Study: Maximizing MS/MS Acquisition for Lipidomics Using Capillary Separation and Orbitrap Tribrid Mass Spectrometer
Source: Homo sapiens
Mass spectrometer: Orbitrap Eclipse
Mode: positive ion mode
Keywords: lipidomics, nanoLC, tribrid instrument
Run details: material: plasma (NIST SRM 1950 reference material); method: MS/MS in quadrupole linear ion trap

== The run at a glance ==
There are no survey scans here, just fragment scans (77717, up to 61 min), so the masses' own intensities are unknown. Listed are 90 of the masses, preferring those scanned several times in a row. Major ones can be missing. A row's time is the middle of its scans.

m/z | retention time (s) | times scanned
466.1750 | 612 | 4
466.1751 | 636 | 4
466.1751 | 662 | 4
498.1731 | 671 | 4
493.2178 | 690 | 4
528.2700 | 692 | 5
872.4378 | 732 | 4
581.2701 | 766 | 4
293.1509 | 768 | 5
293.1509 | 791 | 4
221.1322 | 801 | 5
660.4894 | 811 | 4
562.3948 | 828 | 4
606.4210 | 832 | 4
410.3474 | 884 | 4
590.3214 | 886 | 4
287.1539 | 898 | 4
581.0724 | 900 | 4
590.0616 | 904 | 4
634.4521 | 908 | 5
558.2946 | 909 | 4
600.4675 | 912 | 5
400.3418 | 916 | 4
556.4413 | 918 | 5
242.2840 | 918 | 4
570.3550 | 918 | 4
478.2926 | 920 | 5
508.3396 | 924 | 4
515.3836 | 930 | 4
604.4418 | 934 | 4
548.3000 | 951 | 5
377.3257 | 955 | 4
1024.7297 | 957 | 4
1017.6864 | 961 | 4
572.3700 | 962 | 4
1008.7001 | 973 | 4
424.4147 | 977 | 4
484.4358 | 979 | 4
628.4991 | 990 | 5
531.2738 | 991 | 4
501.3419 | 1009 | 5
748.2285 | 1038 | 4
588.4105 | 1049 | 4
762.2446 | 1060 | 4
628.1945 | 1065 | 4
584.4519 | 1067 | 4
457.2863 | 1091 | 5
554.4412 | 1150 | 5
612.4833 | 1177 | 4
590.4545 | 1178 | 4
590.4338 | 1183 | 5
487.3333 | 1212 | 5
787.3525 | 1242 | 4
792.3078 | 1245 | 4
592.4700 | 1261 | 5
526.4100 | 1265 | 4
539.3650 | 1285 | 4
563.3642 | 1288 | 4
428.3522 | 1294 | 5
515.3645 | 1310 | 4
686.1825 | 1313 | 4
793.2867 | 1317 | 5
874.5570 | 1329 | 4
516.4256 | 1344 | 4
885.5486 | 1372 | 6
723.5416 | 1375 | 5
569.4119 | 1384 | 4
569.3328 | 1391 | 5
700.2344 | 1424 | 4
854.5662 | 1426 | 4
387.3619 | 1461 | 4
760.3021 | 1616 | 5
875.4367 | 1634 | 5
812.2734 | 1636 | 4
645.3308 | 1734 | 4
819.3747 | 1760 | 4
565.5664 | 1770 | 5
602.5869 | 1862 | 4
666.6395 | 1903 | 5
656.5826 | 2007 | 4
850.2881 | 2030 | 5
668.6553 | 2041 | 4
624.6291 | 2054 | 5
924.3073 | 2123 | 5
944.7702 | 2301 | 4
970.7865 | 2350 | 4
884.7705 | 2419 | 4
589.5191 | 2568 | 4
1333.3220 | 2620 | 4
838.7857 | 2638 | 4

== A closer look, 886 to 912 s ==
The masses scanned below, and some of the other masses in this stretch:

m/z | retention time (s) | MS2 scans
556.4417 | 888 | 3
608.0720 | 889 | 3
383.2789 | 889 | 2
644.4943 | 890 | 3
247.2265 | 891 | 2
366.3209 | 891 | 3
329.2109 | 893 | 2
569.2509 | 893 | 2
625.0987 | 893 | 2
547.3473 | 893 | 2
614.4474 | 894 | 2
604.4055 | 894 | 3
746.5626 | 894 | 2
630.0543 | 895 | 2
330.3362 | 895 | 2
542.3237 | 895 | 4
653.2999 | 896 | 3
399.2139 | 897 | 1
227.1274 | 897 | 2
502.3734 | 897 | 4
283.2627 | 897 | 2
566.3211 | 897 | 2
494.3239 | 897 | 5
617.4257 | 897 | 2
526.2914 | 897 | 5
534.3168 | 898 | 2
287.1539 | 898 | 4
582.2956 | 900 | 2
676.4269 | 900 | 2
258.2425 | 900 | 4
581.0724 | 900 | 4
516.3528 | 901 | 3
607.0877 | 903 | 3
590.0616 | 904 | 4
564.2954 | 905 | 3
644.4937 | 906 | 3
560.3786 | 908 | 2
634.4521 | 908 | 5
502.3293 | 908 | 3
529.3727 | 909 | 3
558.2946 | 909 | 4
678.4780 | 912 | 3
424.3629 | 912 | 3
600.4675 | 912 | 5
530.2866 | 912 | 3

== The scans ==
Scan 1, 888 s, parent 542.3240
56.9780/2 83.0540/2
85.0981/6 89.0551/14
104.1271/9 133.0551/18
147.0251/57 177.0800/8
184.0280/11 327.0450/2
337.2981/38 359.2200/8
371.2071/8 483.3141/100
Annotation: Ion formula probably C26H50NNaO7P+. This scan alone may not settle the call.

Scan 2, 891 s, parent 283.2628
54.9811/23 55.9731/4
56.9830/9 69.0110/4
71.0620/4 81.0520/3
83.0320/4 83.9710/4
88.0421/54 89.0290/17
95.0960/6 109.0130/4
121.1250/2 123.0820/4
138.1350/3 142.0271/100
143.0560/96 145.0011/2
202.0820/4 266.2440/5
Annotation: Ion formula probably C18H35O2+. This ion alone may not settle the call. Some main peaks are unassigned, so the spectrum may be mixed.

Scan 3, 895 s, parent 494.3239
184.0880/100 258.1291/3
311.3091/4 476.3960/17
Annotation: Ion formula probably C24H49NO7P+. This ion alone may not settle the call. (p = 0.67)

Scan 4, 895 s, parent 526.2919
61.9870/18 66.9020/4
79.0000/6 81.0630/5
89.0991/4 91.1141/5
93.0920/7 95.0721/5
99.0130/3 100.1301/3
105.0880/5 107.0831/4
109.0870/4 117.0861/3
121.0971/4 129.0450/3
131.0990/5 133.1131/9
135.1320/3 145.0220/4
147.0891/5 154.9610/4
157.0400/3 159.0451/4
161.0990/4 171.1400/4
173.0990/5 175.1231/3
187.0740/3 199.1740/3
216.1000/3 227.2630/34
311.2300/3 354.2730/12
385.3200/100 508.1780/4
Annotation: Ion formula probably C27H45NO7P+. This scan alone may not settle the call.

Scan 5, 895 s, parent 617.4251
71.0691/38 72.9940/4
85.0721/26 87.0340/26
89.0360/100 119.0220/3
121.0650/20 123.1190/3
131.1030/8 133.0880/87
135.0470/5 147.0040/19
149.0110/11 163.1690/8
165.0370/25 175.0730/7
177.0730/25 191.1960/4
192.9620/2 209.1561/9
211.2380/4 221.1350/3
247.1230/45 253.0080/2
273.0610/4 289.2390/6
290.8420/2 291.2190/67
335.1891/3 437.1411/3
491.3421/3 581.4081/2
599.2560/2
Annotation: Ion formula probably C33H61O10+. This scan alone may not settle the call. Some main peaks are unassigned, so the spectrum may be mixed.

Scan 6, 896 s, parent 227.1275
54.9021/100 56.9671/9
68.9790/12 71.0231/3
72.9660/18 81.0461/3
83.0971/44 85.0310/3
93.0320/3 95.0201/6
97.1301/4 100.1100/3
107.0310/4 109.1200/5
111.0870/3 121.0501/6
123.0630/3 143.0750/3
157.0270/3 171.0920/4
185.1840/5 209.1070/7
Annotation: Ion formula probably C12H19O4+. This scan alone may not settle the call. Some main peaks are unassigned, so the spectrum may be mixed.

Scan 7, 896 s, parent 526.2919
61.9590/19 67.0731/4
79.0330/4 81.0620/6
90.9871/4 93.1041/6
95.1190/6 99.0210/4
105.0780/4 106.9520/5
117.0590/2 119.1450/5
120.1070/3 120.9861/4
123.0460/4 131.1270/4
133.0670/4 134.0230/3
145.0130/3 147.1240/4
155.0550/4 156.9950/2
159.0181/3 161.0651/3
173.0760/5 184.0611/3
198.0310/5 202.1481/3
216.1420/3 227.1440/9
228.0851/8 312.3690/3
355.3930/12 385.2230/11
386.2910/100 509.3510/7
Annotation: The ion is C27H45NO7P+. This scan alone may not settle the call.

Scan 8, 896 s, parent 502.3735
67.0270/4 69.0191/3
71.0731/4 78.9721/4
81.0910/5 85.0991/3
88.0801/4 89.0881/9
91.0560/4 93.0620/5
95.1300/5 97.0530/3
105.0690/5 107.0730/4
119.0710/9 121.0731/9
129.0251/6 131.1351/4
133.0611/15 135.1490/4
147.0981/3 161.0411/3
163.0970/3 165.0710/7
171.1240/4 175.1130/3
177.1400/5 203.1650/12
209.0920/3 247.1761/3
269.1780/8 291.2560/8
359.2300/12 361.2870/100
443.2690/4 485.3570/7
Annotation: Ion formula probably C27H52NO7+. This scan alone may not settle the call. Some main peaks are unassigned, so the spectrum may be mixed.

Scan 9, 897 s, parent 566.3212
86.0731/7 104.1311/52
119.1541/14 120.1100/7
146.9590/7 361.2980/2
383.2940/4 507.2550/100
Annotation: The ion is C28H50NNaO7P+. This scan alone may not settle the call. Some main peaks are unassigned, so the spectrum may be mixed.

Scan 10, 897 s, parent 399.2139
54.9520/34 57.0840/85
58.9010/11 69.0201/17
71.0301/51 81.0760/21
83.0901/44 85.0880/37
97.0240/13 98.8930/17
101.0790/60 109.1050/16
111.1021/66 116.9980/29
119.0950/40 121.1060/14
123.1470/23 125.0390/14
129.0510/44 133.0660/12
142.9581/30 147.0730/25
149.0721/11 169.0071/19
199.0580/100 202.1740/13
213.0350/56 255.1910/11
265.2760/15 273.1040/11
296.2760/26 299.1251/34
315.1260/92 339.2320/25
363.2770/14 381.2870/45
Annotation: Ion formula probably C22H32NaO5+.

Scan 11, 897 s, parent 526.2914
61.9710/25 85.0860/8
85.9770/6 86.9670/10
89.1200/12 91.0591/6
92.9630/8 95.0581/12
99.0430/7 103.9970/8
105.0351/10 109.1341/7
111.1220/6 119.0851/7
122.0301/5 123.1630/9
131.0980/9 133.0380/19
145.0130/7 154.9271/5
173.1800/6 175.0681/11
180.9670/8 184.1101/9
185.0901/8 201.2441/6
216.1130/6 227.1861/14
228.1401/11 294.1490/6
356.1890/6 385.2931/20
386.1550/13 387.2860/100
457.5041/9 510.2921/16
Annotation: The ion is C27H45NO7P+. This scan alone may not settle the call.

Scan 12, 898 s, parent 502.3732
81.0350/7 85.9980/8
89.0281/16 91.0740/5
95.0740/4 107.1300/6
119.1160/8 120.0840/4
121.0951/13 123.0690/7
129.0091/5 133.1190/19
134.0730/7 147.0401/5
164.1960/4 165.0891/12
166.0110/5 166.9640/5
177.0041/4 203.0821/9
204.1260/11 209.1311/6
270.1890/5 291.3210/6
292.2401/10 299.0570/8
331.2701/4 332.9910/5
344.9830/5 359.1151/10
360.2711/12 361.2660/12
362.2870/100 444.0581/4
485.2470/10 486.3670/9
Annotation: The ion is C27H52NO7+. This scan alone may not settle the call.

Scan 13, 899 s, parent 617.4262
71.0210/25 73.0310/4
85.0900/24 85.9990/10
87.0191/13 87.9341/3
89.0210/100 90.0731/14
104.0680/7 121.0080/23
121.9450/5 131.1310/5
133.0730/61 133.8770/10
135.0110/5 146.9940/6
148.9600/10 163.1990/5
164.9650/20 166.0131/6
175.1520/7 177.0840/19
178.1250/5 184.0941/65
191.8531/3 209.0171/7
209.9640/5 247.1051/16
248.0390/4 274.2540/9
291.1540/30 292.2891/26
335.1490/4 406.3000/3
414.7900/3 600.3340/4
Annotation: Ion formula probably C33H61O10+. This scan alone may not settle the call. Some main peaks are unassigned, so the spectrum may be mixed.

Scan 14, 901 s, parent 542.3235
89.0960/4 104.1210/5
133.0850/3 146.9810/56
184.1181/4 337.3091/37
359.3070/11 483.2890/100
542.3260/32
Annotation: Ion formula probably C26H50NNaO7P+. This scan alone may not settle the call. (p = 0.61).
Peak formulas, by exact mass: 542.3260 C26H50NNaO7P+ precursor | 337.3091 C22H41O2+ | 146.9810 C2H5NaO4P+

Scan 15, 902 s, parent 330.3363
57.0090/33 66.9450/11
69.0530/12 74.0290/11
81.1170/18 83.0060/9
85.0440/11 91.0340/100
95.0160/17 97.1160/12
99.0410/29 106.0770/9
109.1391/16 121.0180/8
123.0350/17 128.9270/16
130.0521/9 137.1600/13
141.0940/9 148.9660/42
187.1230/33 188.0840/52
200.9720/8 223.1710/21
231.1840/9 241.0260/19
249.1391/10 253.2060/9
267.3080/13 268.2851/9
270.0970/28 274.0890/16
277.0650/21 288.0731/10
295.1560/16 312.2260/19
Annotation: Ion formula probably C20H44NO2+.

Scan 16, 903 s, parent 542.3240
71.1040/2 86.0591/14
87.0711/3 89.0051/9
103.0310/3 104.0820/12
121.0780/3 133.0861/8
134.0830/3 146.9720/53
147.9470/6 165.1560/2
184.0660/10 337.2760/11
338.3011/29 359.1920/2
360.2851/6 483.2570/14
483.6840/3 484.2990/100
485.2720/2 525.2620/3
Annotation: Ion formula probably C26H50NNaO7P+. This scan alone may not settle the call. (p = 0.71).
Peak formulas, by exact mass: 360.2851 C21H39NNaO2+ | 338.3011 C19H41NNaO2+ | 337.2760 C24H35N+• | 146.9720 C3H2NO4P+• | 86.0591 C4H8NO+

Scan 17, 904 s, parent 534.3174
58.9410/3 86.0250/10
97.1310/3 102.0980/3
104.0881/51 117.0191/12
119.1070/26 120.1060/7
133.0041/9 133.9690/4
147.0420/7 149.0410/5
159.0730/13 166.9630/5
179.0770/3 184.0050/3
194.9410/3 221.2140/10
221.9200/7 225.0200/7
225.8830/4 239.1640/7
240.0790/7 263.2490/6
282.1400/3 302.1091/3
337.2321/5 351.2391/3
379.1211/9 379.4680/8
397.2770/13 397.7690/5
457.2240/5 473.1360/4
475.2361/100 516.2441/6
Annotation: Ion formula probably C24H50NNaO8P+. This scan alone may not settle the call.

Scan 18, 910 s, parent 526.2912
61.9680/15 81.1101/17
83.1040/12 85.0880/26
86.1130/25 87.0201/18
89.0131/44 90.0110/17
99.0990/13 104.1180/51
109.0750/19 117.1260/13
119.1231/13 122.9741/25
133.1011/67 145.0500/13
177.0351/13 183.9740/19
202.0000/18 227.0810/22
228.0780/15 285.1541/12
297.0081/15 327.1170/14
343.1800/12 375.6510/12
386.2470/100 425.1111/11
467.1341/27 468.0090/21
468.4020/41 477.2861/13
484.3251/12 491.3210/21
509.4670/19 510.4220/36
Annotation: No confident formula. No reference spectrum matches.

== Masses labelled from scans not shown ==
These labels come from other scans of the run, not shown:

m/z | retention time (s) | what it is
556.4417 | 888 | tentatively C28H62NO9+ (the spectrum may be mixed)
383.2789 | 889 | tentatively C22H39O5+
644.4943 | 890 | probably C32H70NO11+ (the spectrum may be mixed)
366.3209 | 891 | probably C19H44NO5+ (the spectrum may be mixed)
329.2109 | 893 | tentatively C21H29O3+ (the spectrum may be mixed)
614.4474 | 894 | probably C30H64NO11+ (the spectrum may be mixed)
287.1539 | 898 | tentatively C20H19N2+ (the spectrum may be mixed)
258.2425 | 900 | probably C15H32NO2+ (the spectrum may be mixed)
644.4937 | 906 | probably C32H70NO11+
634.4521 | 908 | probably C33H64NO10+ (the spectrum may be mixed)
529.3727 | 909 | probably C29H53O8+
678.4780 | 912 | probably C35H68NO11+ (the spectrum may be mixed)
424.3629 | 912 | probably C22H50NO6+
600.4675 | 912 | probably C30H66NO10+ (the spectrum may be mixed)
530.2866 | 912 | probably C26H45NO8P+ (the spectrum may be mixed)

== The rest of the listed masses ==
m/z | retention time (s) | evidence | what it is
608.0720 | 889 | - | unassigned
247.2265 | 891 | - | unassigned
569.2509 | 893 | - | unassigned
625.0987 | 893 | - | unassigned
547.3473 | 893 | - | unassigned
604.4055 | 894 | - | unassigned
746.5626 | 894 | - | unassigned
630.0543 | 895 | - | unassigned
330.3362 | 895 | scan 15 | tentatively C20H44NO2+
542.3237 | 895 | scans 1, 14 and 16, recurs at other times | tentatively C26H50NNaO7P+ (perhaps background, or a peak's tail)
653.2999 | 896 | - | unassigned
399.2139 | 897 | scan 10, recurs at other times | tentatively C22H32NaO5+ (perhaps background, or a peak's tail)
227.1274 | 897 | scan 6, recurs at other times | tentatively C12H19O4+ (the spectrum may be mixed) (perhaps background, or a peak's tail)
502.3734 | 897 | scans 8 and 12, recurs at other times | tentatively C27H52NO7+ (the spectrum may be mixed) (perhaps background, or a peak's tail)
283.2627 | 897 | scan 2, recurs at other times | tentatively C18H35O2+ (the spectrum may be mixed) (perhaps background, or a peak's tail)
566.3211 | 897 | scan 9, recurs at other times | probably C28H50NNaO7P+ (the spectrum may be mixed) (perhaps background, or a peak's tail)
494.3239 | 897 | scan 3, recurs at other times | tentatively C24H49NO7P+ (perhaps background, or a peak's tail)
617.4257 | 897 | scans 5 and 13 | tentatively C33H61O10+ (the spectrum may be mixed)
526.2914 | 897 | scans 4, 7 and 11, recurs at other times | tentatively C27H45NO7P+ (perhaps background, or a peak's tail)
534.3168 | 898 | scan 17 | tentatively C24H50NNaO8P+
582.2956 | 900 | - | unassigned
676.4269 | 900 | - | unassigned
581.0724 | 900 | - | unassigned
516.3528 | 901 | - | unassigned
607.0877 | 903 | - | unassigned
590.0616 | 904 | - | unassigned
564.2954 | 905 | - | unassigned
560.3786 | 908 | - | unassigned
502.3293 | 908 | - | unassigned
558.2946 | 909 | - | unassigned